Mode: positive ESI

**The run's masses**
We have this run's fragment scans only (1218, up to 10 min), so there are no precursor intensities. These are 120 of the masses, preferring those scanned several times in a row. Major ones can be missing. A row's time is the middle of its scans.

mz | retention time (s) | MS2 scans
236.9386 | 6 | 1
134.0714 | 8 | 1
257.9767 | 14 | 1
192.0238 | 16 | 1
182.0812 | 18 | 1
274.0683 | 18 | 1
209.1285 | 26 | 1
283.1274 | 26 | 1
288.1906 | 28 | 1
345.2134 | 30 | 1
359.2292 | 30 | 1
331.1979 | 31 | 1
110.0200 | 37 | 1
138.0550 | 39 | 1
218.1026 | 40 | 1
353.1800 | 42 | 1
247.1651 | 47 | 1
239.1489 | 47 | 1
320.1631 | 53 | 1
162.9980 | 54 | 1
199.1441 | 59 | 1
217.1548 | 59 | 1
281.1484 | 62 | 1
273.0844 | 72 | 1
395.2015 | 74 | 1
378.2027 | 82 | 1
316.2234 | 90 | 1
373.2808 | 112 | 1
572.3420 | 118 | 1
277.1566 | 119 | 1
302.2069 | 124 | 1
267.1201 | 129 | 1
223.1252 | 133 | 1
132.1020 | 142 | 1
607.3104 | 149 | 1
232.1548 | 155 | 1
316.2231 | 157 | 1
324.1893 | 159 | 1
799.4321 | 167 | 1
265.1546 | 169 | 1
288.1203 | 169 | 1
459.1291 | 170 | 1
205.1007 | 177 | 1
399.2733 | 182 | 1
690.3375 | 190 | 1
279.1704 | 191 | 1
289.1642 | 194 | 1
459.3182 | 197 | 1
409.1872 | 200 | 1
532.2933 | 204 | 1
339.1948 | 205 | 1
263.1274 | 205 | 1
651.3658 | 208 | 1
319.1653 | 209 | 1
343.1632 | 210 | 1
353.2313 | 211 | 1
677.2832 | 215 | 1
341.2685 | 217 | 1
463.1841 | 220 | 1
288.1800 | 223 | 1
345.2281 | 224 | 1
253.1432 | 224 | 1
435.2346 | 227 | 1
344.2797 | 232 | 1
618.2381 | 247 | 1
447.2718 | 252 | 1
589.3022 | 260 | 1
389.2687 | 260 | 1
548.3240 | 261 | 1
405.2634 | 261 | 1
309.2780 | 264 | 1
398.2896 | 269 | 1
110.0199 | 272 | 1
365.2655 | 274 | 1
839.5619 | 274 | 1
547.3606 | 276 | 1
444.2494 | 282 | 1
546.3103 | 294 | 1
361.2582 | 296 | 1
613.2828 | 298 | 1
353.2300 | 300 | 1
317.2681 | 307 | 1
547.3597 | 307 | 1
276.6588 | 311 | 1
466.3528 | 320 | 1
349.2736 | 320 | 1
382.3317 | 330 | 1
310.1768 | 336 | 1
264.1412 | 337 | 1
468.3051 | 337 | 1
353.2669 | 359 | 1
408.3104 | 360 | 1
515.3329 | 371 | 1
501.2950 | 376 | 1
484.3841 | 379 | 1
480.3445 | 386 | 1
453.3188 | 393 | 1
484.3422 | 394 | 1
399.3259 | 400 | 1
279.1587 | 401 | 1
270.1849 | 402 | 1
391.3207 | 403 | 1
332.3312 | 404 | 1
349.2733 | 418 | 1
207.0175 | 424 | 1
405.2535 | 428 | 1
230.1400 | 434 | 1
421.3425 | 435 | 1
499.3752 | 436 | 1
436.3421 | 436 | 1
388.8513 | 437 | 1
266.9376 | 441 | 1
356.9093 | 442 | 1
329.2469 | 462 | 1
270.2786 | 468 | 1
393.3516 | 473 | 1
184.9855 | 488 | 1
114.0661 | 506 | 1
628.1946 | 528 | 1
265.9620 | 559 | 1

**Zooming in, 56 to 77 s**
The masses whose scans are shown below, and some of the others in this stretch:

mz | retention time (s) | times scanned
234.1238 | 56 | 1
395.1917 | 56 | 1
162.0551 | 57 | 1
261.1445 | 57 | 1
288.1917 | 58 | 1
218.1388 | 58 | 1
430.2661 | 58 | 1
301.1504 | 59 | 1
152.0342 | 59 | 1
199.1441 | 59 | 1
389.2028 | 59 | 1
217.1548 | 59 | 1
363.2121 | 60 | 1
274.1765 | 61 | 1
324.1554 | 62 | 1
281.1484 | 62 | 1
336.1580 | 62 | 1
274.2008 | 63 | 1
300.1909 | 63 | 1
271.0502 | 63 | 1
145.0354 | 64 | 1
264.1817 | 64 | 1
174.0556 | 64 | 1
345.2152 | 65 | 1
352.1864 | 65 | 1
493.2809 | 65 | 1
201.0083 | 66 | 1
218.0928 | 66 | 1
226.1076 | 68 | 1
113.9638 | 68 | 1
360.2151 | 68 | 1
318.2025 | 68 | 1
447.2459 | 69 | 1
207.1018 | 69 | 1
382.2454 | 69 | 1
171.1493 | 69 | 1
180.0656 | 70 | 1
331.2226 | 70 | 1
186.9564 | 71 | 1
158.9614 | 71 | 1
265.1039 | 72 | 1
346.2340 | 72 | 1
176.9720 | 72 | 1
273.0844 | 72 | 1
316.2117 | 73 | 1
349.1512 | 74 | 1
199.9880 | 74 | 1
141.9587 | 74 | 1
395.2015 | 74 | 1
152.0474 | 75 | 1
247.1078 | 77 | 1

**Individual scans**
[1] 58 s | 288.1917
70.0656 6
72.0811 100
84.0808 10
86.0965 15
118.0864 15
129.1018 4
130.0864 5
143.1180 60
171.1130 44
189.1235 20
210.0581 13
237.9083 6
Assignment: [M+H]+ of C13H25N3O4; a weak lead is Val-Ala-Val, CC(NC(=O)C(N)C(C)C)C(=O)NC(C(=O)O)C(C)C or something close to it. Confidence 0.52.
Peak formulas, by exact mass:
- 70.0656 C4H8N+
- 72.0811 C4H10N+
- 84.0808 C5H10N+
- 86.0965 C5H12N+
- 118.0864 C5H12NO2+
- 129.1018 C6H13N2O+
- 130.0864 C6H12NO2+
- 143.1180 C7H15N2O+
- 171.1130 C8H15N2O2+
- 189.1235 C8H17N2O3+

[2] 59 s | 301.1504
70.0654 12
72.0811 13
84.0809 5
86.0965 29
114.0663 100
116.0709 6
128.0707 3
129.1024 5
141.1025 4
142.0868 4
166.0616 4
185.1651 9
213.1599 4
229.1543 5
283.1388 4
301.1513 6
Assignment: Ion C12H21N4O5+, likely [M+H]+ of C12H20N4O5; structure open. Confidence 0.86.
Peak formulas, by exact mass:
- 70.0654 C4H8N+
- 72.0811 C4H10N+
- 84.0809 C5H10N+
- 86.0965 C5H12N+
- 114.0663 C4H8N3O+
- 129.1024 C6H13N2O+
- 185.1651 C10H21N2O+
- 229.1543 C11H21N2O3+
- 301.1513 precursor

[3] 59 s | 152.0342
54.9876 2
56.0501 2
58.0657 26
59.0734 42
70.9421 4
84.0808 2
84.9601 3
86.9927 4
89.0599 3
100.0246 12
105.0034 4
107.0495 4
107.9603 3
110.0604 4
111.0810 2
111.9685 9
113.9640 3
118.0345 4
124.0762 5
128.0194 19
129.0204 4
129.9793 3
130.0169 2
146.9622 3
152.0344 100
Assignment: Small ions: 89.0599 C4H9O2+. Formula: undetermined. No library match.

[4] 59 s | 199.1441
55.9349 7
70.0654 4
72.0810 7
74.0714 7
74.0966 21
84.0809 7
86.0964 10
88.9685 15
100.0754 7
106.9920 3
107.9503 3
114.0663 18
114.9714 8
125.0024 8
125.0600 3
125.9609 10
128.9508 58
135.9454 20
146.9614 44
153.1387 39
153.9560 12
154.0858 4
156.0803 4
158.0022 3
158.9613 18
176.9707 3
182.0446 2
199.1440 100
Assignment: Best ion formula, uncertain: C10H19N2O2+. Another ion of the same compound would help confirm this.

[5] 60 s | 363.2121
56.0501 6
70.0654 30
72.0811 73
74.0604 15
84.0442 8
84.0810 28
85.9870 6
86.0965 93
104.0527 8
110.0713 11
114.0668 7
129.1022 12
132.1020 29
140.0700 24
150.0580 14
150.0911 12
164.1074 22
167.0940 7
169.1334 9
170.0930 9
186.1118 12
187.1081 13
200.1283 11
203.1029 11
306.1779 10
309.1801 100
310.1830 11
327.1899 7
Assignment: Ion C16H31N2O7+, likely [M+H]+ of C16H30N2O7; structure open. Confidence 0.74.
Peak formulas, by exact mass:
- 56.0501 C3H6N+
- 70.0654 C4H8N+
- 72.0811 C4H10N+
- 74.0604 C3H8NO+
- 84.0442 C4H6NO+
- 84.0810 C5H10N+
- 85.9870 C2NO3+
- 86.0965 C5H12N+
- 129.1022 C6H13N2O+
- 132.1020 C6H14NO2+
- 140.0700 C7H10NO2+
- 150.0911 C9H12NO+
- 164.1074 C10H14NO+
- 169.1334 C9H17N2O+
- 186.1118 C9H16NO3+
- 187.1081 C8H15N2O3+
- 200.1283 C10H18NO3+
- 203.1029 C8H15N2O4+
- 309.1801 C16H25N2O4+

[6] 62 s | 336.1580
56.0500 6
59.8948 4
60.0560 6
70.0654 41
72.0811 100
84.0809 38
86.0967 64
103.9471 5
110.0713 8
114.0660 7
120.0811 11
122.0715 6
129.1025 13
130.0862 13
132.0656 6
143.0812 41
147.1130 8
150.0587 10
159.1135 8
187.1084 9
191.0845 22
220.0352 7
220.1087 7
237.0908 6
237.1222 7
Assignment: Ion C13H26N3O5S+, likely [M+H]+ of C13H25N3O5S; structure open. Confidence 0.94.
Peak formulas, by exact mass:
- 56.0500 C3H6N+
- 70.0654 C4H8N+
- 72.0811 C4H10N+
- 84.0809 C5H10N+
- 86.0967 C5H12N+
- 110.0713 C5H8N3+
- 114.0660 C4H8N3O+
- 120.0811 C8H10N+
- 122.0715 C6H8N3+
- 129.1025 C6H13N2O+
- 130.0862 C6H12NO2+
- 132.0656 C5H10NO3+
- 143.0812 C6H11N2O2+
- 147.1130 C6H15N2O2+
- 150.0587 C5H12NO2S+
- 159.1135 C7H15N2O2+
- 187.1084 C8H15N2O3+
- 191.0845 C7H15N2O2S+
- 220.1087 C11H14N3O2+
- 237.0908 C8H17N2O4S+
Candidates for C13H25N3O5S [M+H]+, with the chance of each:
- Val-Ser-Met, CSCCC(NC(=O)C(CO)NC(=O)C(N)C(C)C)C(=O)O 0.49
- something else 0.51

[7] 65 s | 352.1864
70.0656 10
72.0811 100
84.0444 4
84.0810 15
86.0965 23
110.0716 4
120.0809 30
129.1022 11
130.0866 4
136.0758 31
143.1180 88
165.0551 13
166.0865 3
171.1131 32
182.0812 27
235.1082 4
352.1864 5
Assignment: Ion C17H26N3O5+, likely [M+H]+ of C17H25N3O5; structure open. Confidence 0.96. Likely class: Polypeptides.
Peak formulas, by exact mass:
- 70.0656 C4H8N+
- 72.0811 C4H10N+
- 84.0444 C4H6NO+
- 84.0810 C5H10N+
- 86.0965 C5H12N+
- 120.0809 C8H10N+
- 129.1022 C6H13N2O+
- 136.0758 C8H10NO+
- 143.1180 C7H15N2O+
- 165.0551 C9H9O3+
- 171.1131 C8H15N2O2+
- 182.0812 C9H12NO3+
- 235.1082 C12H15N2O3+
- 352.1864 precursor
Candidates for C17H25N3O5 [M+H]+, with the chance of each:
- Ala-Val-Tyr, CC(N)C(=O)NC(C(=O)NC(Cc1ccc(O)cc1)C(=O)O)C(C)C 0.51
- Val-Ala-Tyr, CC(NC(=O)C(N)C(C)C)C(=O)NC(Cc1ccc(O)cc1)C(=O)O 0.10
- Gly-Leu-Tyr, CC(C)CC(NC(=O)CN)C(=O)NC(Cc1ccc(O)cc1)C(=O)O 0.08
- something else 0.31

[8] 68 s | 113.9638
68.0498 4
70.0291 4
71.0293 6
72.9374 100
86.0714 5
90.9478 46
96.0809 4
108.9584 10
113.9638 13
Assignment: Reads as iron adduct ion (FeC2H4NO+). Confidence 0.97.

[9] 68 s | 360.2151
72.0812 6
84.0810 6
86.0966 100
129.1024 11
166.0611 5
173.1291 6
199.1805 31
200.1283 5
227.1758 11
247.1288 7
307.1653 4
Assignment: Ion C16H30N3O6+, likely [M+H]+ of C16H29N3O6; structure open. Confidence 0.98.
Peak formulas, by exact mass:
- 72.0812 C4H10N+
- 84.0810 C5H10N+
- 86.0966 C5H12N+
- 129.1024 C6H13N2O+
- 166.0611 C7H8N3O2+
- 173.1291 C8H17N2O2+
- 199.1805 C11H23N2O+
- 200.1283 C10H18NO3+
- 227.1758 C12H23N2O2+
- 247.1288 C10H19N2O5+
Candidates for C16H29N3O6 [M+H]+, with the chance of each:
- Ile-Ile-Asp, CCC(C)C(N)C(=O)NC(C(=O)NC(CC(=O)O)C(=O)O)C(C)CC 0.11
- Ile-Leu-Asp, CCC(C)C(N)C(=O)NC(CC(C)C)C(=O)NC(CC(=O)O)C(=O)O 0.09
- Leu-Ile-Asp, CCC(C)C(NC(=O)C(N)CC(C)C)C(=O)NC(CC(=O)O)C(=O)O 0.08
- Leu-Leu-Asp, CC(C)CC(N)C(=O)NC(CC(C)C)C(=O)NC(CC(=O)O)C(=O)O 0.06
- something else 0.66

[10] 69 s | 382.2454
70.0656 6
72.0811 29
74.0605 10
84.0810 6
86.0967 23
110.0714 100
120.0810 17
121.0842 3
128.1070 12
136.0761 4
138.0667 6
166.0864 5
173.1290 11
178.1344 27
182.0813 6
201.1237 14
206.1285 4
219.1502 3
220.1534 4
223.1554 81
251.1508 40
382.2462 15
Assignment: [M+H]+ of C18H31N5O4; a weak lead is CCC(C)C(NC(=O)C(Cc1cnc[nH]1)NC(=O)C(N)CC(C)C)C(=O)O or something close to it. Confidence 0.52. Likely class: Polypeptides.
Peak formulas, by exact mass:
- 70.0656 C4H8N+
- 72.0811 C4H10N+
- 74.0605 C3H8NO+
- 84.0810 C5H10N+
- 86.0967 C5H12N+
- 110.0714 C5H8N3+
- 120.0810 C8H10N+
- 128.1070 C7H14NO+
- 138.0667 C6H8N3O+
- 166.0864 C9H12NO2+
- 173.1290 C8H17N2O2+
- 178.1344 C10H16N3+
- 182.0813 C9H12NO3+
- 201.1237 C9H17N2O3+
- 206.1285 C11H16N3O+
- 223.1554 C11H19N4O+
- 251.1508 C12H19N4O2+
- 382.2462 precursor

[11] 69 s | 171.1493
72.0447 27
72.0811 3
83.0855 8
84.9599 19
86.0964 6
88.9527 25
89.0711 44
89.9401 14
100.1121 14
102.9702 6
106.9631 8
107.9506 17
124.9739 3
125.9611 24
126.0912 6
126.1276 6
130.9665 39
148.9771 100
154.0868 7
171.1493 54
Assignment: Best ion formula, uncertain: C9H19N2O+. Much of the strong signal is not assigned to this ion.

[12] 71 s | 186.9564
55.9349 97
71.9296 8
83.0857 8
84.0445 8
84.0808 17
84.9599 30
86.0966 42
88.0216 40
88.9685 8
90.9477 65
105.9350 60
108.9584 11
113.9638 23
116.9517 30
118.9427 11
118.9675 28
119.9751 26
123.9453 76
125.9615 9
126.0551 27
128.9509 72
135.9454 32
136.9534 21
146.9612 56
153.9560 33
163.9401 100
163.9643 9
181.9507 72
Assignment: Likely inorganic or metal-containing ion. Confidence 0.80.

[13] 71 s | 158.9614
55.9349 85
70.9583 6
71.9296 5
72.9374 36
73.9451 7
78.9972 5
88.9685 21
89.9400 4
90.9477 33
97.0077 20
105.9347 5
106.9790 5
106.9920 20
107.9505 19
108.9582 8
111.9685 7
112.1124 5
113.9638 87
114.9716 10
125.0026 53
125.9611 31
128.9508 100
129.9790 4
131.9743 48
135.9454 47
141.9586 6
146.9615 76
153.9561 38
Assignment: Likely salt cluster ion. Confidence 0.80.

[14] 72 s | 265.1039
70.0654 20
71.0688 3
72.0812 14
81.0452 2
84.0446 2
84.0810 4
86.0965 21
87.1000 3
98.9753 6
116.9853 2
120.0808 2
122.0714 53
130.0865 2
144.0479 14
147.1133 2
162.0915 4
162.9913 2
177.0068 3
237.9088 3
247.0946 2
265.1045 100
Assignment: Small ions: 122.0714 C6H8N3+, 72.0812 C4H10N+, 70.0654 C4H8N+. Candidate ion formulas, none certain: C10H13N6O3+, score 0.10. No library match.

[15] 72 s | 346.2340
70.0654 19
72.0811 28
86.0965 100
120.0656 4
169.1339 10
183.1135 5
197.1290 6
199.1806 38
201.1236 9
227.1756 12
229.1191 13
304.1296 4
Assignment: [M+H]+ of C16H31N3O5; a weak lead is Leu-Thr-Ile, CCC(C)C(NC(=O)C(NC(=O)C(N)CC(C)C)C(C)O)C(=O)O or something close to it. Confidence 0.51.
Peak formulas, by exact mass:
- 70.0654 C4H8N+
- 72.0811 C4H10N+
- 86.0965 C5H12N+
- 169.1339 C9H17N2O+
- 183.1135 C9H15N2O2+
- 197.1290 C10H17N2O2+
- 199.1806 C11H23N2O+
- 201.1236 C9H17N2O3+
- 227.1756 C12H23N2O2+
- 229.1191 C10H17N2O4+

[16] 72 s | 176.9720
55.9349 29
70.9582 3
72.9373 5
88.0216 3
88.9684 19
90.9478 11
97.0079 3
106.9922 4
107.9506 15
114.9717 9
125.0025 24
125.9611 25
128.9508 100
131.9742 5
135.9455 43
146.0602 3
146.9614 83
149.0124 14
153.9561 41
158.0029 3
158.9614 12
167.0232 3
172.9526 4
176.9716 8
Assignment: Likely inorganic or metal-containing ion. Confidence 0.80.

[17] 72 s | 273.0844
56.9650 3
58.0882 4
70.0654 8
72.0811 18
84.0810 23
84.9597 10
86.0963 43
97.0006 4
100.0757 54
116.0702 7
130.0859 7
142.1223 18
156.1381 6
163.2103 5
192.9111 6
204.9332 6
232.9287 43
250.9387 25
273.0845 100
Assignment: The ion is C12H14N2NaO4+. Another ion of the same compound would help confirm this.

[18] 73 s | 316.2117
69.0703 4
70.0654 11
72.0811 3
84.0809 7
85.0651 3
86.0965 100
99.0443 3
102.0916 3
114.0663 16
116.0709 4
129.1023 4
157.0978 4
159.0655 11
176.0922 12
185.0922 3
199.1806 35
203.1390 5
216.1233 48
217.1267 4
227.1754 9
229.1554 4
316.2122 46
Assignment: [M+H]+ of C16H29NO5; best candidate, uncertain: COC(=O)CCC(=O)OCCN1C(C)(C)CC(O)CC1(C)C. Confidence 0.55.
Peak formulas, by exact mass:
- 69.0703 C5H9+
- 70.0654 C4H8N+
- 84.0809 C5H10N+
- 86.0965 C5H12N+
- 159.0655 C7H11O4+
- 176.0922 C7H14NO4+
- 216.1233 C10H18NO4+
- 316.2122 precursor
Candidates for C16H29NO5 [M+H]+, with the chance of each:
- COC(=O)CCC(=O)OCCN1C(C)(C)CC(O)CC1(C)C 0.55
- C=C(CC(=O)OC)OOCCN1C(C)(C)CC(O)CC1(C)C 0.04
- something else 0.41

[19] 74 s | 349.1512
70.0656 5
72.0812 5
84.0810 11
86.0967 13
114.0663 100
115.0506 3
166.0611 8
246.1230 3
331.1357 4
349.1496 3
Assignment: Small ions: 114.0663 C4H8N3O+, 86.0967 C5H12N+, 84.0810 C5H10N+. Candidate ion formulas, none certain: C16H21N4O5+, score 0.27. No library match.

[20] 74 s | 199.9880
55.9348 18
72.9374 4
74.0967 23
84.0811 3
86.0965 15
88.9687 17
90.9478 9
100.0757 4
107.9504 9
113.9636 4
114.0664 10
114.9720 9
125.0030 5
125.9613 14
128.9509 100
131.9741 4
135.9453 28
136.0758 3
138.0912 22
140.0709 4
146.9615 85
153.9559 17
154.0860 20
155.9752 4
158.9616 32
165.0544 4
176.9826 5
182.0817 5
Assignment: Likely inorganic or metal-containing ion. Confidence 0.80.

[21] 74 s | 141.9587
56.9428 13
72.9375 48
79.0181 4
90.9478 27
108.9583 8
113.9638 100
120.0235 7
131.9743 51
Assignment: Likely inorganic or metal-containing ion. Confidence 0.80.

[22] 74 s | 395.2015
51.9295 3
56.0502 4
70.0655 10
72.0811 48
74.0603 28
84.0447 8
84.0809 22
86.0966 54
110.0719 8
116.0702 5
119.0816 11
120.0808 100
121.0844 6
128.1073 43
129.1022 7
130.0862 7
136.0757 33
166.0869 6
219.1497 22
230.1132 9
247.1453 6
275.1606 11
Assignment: Small ions: 166.0869 C9H12NO2+, 136.0757 C8H10NO+, 130.0862 C6H12NO2+, 128.1073 C7H14NO+, 120.0808 C8H10N+, 119.0816 C4H11N2O2+, 116.0702 C5H10NO2+, 86.0966 C5H12N+, 84.0809 C5H10N+, 84.0447 C4H6NO+, 74.0603 C3H8NO+, 72.0811 C4H10N+, 70.0655 C4H8N+. Formula: undetermined. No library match.

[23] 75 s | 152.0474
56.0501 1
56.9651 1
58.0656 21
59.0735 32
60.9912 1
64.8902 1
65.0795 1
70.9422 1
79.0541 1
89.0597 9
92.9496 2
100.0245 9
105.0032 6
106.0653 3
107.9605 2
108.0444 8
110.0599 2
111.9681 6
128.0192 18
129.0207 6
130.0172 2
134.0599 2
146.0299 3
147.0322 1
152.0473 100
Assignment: Small ions: 108.0444 C6H6NO+, 89.0597 C4H9O2+, 58.0656 C3H8N+. Formula: undetermined. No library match.

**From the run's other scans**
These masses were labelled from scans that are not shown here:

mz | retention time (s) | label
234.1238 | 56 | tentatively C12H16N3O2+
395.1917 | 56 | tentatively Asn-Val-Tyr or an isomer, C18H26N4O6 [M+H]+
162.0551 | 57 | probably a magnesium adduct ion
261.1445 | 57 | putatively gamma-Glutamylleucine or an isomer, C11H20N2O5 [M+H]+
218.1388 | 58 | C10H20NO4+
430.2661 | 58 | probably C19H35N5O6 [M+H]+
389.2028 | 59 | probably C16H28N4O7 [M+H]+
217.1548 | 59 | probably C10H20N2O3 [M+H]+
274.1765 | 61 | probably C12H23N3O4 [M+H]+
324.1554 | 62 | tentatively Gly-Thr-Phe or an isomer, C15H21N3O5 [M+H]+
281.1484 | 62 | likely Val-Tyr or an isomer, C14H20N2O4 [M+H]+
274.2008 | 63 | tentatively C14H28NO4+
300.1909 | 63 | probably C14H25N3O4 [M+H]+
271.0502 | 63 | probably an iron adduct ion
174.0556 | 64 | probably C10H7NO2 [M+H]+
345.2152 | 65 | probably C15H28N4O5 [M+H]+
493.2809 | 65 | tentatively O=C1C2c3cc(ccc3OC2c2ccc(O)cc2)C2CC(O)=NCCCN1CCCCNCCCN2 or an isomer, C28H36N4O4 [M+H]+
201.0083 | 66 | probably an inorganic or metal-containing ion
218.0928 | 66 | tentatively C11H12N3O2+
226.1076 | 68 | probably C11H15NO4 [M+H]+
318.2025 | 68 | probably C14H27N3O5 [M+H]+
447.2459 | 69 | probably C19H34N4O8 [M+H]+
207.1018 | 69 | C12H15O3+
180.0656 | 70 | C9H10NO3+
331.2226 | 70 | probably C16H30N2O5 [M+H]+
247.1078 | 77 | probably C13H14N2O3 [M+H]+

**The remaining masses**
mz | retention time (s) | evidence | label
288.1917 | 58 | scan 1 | tentatively Val-Ala-Val or an isomer, C13H25N3O4 [M+H]+
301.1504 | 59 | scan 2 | probably C12H20N4O5 [M+H]+
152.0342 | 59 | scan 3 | no label
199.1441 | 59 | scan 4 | tentatively C10H19N2O2+
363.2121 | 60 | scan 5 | probably C16H30N2O7 [M+H]+
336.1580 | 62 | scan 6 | probably C13H25N3O5S [M+H]+
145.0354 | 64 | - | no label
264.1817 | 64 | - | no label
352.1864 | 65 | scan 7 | probably C17H25N3O5 [M+H]+
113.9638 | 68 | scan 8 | probably an iron adduct ion
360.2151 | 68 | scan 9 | probably C16H29N3O6 [M+H]+
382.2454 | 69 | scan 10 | tentatively CCC(C)C(NC(=O)C(Cc1cnc[nH]1)NC(=O)C(N)CC(C)C)C(=O)O or an isomer, C18H31N5O4 [M+H]+
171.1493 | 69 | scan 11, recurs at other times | tentatively C9H19N2O+ (the spectrum may be mixed) (perhaps background, or a peak's tail)
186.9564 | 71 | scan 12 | probably an inorganic or metal-containing ion
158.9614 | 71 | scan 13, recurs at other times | probably a salt cluster ion (perhaps background, or a peak's tail)
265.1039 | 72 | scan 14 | no label
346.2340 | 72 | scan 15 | tentatively Leu-Thr-Ile or an isomer, C16H31N3O5 [M+H]+
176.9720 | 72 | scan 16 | probably an inorganic or metal-containing ion
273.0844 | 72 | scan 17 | probably C12H14N2NaO4+
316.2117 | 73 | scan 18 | tentatively COC(=O)CCC(=O)OCCN1C(C)(C)CC(O)CC1(C)C, C16H29NO5 [M+H]+, usually a lab contaminant
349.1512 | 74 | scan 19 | no label
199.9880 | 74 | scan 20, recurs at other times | probably an inorganic or metal-containing ion (perhaps background, or a peak's tail)
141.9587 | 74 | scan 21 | probably an inorganic or metal-containing ion
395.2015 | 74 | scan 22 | no label
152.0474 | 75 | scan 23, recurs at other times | no label (perhaps background, or a peak's tail)